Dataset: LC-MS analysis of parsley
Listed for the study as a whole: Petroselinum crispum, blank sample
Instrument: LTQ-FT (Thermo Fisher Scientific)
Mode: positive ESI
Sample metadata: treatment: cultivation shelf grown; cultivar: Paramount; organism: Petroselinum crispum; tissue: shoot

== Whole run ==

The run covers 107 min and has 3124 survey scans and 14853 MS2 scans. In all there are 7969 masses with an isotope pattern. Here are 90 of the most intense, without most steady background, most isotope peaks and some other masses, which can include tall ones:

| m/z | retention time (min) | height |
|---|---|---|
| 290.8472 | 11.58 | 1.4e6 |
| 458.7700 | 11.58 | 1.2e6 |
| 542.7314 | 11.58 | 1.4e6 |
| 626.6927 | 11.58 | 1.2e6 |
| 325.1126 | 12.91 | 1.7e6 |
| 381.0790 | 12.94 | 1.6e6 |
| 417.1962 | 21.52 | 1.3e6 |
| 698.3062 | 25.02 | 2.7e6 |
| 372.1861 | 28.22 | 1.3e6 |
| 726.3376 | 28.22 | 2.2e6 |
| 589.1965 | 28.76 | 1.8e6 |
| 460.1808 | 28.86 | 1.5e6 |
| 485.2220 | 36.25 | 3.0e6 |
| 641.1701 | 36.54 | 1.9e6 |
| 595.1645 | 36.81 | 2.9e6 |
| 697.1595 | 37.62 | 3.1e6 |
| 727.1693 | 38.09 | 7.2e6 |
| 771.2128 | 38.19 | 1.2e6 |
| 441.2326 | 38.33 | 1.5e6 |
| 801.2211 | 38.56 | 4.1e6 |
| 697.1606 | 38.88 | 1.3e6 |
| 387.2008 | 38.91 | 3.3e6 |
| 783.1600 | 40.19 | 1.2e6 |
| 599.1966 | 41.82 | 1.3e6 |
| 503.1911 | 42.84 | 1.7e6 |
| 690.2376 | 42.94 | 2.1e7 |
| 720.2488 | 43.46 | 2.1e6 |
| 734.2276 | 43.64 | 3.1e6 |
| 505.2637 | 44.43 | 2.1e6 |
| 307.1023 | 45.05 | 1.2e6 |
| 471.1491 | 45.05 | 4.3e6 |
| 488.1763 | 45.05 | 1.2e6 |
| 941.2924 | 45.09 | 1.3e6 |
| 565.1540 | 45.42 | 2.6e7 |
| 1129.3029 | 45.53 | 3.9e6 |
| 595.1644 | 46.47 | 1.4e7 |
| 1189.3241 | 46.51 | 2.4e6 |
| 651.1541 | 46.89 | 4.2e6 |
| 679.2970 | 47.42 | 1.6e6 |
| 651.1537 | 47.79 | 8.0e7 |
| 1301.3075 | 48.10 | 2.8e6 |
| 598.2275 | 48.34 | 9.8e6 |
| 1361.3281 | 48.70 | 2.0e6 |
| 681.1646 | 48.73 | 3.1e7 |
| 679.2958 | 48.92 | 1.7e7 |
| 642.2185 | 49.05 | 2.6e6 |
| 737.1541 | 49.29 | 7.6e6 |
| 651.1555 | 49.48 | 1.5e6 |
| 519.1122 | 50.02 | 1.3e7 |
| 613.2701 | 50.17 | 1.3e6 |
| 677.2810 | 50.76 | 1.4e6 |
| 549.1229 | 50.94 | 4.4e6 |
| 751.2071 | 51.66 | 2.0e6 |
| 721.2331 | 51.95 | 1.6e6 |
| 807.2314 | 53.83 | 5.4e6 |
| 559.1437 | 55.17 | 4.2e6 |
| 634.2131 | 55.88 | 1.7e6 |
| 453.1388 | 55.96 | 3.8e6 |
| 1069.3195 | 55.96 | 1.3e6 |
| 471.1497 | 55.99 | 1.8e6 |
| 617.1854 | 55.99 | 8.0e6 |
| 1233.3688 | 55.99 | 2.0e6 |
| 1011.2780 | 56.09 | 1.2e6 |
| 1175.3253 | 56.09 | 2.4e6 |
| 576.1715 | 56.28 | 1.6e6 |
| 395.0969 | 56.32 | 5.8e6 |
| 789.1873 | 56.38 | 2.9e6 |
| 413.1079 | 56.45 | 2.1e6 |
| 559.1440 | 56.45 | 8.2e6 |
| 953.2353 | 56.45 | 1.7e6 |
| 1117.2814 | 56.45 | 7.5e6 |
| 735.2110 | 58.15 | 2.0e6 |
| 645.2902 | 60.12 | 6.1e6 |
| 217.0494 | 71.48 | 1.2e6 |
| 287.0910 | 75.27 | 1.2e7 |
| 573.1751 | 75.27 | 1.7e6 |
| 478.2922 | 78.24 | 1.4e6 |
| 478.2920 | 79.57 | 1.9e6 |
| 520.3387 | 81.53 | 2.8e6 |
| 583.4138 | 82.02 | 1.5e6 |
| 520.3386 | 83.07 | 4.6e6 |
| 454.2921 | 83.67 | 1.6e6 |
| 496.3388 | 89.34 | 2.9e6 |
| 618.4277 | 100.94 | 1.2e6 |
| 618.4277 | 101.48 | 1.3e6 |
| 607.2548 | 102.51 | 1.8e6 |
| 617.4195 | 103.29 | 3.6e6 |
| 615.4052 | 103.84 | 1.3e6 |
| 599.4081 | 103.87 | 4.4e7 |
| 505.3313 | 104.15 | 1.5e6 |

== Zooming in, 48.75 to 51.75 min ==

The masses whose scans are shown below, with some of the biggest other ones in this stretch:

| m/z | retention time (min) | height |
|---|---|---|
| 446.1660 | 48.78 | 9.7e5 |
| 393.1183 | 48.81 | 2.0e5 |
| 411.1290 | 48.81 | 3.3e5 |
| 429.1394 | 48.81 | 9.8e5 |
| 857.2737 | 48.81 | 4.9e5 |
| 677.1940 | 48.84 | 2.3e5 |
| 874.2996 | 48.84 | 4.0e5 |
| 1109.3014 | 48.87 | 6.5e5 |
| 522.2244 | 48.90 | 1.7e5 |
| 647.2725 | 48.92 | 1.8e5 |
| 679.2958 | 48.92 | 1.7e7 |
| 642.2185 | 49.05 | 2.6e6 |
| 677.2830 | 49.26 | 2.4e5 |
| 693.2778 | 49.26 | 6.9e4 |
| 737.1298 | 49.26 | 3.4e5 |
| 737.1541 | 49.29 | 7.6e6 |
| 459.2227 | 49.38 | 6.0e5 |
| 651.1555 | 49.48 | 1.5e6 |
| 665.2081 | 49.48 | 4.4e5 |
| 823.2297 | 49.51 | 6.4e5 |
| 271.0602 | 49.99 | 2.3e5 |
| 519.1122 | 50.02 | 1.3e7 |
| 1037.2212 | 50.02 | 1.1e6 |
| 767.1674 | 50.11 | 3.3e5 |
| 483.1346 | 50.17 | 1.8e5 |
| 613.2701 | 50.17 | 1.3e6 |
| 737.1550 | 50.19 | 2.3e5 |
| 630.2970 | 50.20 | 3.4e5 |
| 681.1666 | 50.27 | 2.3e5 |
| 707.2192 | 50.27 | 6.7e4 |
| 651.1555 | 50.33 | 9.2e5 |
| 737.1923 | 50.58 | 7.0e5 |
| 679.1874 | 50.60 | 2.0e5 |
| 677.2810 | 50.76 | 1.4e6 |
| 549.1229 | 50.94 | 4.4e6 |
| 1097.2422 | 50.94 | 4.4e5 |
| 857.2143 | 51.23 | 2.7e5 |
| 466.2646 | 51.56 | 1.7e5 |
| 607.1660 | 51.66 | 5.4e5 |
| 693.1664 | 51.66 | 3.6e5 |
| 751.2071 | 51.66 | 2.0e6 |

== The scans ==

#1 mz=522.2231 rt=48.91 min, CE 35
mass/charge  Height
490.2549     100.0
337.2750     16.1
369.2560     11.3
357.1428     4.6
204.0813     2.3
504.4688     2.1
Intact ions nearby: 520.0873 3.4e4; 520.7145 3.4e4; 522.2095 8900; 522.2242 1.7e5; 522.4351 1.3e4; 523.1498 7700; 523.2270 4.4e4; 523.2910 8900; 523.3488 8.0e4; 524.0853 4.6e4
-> No confident formula. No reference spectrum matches.

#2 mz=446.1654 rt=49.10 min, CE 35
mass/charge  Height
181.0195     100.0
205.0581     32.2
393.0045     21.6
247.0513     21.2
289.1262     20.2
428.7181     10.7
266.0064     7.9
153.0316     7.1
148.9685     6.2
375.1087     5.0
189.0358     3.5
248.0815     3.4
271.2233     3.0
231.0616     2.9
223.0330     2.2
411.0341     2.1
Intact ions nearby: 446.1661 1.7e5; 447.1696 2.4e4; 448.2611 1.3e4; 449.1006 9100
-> Formula candidates: C16H30N3NaO8P+, score 0.28. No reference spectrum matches.

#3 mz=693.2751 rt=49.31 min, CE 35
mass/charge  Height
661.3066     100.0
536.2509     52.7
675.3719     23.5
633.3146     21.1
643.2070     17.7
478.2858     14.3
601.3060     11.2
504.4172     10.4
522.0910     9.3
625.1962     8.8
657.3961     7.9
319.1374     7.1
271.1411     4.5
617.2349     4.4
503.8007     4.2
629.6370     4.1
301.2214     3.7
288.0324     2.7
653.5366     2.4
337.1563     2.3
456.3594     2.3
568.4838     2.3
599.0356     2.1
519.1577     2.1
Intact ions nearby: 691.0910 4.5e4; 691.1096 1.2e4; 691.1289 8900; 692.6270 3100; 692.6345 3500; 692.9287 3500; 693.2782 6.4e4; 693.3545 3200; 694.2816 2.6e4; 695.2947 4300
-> Formula candidates: C42H40F3N2O2S+, score 0.30. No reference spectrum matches.

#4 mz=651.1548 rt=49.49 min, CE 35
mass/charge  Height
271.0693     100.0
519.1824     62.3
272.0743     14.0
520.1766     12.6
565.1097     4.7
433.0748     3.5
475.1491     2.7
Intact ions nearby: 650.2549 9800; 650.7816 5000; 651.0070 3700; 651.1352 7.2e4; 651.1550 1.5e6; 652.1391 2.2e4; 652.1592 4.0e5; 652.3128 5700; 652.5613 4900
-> Formula candidates: C37H28N2NaO6S+, score 0.13; C23H32N4O16P+, score 0.09. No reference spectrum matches.

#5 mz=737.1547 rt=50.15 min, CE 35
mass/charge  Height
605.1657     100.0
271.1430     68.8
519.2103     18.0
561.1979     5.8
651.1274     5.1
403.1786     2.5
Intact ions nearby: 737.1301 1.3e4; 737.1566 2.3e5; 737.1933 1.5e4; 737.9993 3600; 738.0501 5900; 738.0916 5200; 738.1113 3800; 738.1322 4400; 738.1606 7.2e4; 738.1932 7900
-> Formula candidates: C24H39N2O20P2+, score 0.11; C26H34N4O19P+, score 0.09. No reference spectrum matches.

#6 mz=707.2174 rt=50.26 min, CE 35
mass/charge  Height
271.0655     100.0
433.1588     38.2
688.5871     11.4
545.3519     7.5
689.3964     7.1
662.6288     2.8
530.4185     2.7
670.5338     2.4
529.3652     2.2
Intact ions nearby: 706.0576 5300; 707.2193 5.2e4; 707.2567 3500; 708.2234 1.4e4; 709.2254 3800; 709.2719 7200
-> Tentatively Ligustroflavone, CC1OC(OCC2OC(Oc3cc(O)c4c(=O)cc(-c5ccc(O)cc5)oc4c3)C(OC3OC(C)C(O)C(O)C3O)C(O)C2O)C(O)C(O)C1O or a related isomer (C33H40O18, [M+H-H2O]+). Confidence 0.51.
Peak formulas, by exact mass:
  271.0655 = C8H15O10+

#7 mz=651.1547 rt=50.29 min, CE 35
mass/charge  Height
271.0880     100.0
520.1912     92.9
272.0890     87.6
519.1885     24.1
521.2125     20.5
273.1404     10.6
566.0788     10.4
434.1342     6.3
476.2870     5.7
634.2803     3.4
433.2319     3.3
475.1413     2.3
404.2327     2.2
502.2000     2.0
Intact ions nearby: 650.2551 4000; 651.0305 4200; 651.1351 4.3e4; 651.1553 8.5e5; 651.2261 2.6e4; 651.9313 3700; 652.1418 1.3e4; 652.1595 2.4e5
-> Composition C29H31O17+; not identified further. A better scan would help confirm this. Some main peaks are unassigned, so the spectrum may be mixed.

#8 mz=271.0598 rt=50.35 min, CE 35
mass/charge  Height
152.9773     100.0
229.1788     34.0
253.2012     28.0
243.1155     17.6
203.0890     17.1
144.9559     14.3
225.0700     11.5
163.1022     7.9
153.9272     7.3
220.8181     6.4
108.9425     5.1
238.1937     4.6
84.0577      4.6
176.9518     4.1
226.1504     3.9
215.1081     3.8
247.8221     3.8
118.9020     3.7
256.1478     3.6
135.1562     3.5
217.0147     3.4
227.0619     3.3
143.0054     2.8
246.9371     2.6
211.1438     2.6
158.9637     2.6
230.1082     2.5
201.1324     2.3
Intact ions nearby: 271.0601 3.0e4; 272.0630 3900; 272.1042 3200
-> Composition C15H11O5+; not identified further. Possibly formed in the source. Some main peaks are unassigned, so the spectrum may be mixed.

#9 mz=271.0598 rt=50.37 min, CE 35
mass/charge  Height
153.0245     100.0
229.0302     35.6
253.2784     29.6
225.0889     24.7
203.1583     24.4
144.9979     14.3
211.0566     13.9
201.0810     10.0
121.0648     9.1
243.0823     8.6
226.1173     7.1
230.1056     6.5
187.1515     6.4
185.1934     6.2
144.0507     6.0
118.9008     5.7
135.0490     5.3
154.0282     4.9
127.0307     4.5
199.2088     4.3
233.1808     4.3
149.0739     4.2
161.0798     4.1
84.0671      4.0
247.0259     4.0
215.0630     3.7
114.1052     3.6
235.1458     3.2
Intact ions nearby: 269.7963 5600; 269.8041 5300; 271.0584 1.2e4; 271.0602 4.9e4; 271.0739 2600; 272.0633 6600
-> Composition C15H11O5+; not identified further. Possibly formed in the source. Some main peaks are unassigned, so the spectrum may be mixed.

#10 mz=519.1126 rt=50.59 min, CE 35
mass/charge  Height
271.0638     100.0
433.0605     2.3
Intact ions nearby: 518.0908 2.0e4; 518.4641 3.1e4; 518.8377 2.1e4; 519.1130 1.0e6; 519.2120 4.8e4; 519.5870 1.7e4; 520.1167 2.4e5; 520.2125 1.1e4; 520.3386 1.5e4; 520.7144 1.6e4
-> Best ion formula, uncertain: C24H23O13+. A better scan would help confirm this.

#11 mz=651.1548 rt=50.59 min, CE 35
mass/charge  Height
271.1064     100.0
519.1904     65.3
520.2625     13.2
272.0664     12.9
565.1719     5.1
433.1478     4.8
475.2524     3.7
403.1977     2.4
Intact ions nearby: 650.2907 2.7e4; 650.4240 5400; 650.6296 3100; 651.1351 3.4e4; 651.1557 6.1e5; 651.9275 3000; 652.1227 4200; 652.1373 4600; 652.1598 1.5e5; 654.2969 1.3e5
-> Composition C29H31O17+; not identified further. A better scan would help confirm this. Some main peaks are unassigned, so the spectrum may be mixed.

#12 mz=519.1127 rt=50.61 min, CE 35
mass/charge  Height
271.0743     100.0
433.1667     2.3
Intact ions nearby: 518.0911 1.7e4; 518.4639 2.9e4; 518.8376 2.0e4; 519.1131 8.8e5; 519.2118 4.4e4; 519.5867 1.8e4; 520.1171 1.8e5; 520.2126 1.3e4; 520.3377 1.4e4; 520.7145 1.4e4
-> Best ion formula, uncertain: C24H23O13+. A better scan would help confirm this. Confidence 0.88.
Structure candidates, most likely first:
  0.14 Pelargonidin 3-O-(6-O-malonyl-glucoside), O=C(O)CC(=O)OCC1OC(Oc2cc3c(O)cc(O)cc3[o+]c2-c2ccc(O)cc2)C(O)C(O)C1O as [M]+
  0.09 Malonylgenistin, O=C(O)CC(=O)OCC1OC(Oc2cc(O)c3c(=O)c(-c4ccc(O)cc4)coc3c2)C(O)C(O)C1O as [M+H]+
  0.03 O=C(O)CC(=O)OCC1OC(Oc2cc(O)c3c(=O)cc(-c4ccc(O)cc4)oc3c2)C(O)C(O)C1O as [M+H]+
  0.74 something else
Peak formulas, by exact mass:
  271.0743 = C19H11O2+

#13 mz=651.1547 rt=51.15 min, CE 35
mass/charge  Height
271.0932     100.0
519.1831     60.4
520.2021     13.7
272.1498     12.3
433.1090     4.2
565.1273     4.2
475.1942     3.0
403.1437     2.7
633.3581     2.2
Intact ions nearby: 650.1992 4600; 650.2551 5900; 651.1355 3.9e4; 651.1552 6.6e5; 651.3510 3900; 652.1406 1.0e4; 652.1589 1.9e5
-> Formula candidates: C23H32N4O16P+, score 0.09. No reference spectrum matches.

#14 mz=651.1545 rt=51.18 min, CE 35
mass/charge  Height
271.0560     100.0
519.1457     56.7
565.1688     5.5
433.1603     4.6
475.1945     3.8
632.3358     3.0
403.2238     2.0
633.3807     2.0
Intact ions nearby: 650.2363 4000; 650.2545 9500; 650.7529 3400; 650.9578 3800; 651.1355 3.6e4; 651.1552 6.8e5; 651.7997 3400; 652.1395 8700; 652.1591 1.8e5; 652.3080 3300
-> Formula candidates: C23H32N4O16P+, score 0.16. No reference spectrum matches.

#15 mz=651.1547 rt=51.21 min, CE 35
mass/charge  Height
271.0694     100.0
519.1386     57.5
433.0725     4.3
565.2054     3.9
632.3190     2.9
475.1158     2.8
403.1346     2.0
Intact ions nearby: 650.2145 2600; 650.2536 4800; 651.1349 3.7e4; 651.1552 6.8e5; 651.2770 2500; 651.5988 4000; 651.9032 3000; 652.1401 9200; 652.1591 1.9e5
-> Best ion formula, uncertain: C29H31O17+. A better scan would help confirm this. Some main peaks are unassigned, so the spectrum may be mixed.

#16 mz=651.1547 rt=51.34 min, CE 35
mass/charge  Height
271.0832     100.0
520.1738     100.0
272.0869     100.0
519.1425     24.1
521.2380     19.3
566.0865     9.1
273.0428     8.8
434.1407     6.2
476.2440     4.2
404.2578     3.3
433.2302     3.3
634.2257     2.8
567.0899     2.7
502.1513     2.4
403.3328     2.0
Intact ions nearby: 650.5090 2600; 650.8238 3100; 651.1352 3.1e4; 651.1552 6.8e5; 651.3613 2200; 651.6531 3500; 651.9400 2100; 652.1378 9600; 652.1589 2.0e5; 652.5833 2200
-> Best ion formula, uncertain: C29H31O17+. A better scan would help confirm this.

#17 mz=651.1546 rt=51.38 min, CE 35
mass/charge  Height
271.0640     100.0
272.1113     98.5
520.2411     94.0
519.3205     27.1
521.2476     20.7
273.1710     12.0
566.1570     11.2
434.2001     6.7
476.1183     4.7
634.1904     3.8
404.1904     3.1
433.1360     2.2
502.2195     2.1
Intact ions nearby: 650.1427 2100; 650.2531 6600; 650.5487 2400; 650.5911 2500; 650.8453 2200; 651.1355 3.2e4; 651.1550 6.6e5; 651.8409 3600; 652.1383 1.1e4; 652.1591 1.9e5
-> Best ion formula, uncertain: C29H31O17+. A better scan would help confirm this.

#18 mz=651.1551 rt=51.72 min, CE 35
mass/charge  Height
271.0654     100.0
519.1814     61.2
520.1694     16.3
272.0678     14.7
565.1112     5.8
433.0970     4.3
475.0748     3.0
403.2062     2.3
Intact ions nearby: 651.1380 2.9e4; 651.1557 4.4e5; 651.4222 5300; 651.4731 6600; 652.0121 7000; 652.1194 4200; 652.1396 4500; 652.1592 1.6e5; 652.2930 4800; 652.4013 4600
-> Composition C29H31O17+; not identified further. A better scan would help confirm this. Confidence 0.98.
Peak formulas, by exact mass:
  271.0654 = C8H15O10+
  433.0970 = C17H21O13+

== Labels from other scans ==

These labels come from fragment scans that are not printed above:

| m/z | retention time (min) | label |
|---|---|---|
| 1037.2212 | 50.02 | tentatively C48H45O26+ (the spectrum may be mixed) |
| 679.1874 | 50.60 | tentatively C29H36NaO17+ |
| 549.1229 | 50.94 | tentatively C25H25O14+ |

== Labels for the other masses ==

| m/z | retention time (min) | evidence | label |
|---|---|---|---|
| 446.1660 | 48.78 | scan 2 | unassigned |
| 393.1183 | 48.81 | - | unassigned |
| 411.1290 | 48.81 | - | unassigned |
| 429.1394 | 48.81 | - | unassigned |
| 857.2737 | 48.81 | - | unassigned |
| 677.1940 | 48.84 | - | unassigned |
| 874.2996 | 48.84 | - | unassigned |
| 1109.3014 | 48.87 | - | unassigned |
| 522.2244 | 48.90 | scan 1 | unassigned |
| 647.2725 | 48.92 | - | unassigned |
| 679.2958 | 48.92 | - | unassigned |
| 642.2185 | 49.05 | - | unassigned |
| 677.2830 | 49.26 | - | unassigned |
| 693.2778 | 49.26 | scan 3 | unassigned |
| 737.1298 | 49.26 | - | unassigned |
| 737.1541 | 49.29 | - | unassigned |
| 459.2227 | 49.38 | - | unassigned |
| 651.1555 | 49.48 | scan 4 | unassigned |
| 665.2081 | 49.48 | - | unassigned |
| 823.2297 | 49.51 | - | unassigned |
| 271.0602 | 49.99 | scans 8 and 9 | probably C15H11O5+ (the spectrum may be mixed) |
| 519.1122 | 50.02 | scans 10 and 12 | tentatively C24H23O13+ |
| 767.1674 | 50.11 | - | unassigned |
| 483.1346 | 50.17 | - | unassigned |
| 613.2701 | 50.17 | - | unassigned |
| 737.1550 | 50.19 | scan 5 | unassigned |
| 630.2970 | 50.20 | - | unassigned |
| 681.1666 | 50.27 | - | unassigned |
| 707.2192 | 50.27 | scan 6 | tentatively Ligustroflavone or an isomer, C33H40O18 [M+H-H2O]+ |
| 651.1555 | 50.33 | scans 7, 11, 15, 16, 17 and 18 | probably C29H31O17+ (the spectrum may be mixed) |
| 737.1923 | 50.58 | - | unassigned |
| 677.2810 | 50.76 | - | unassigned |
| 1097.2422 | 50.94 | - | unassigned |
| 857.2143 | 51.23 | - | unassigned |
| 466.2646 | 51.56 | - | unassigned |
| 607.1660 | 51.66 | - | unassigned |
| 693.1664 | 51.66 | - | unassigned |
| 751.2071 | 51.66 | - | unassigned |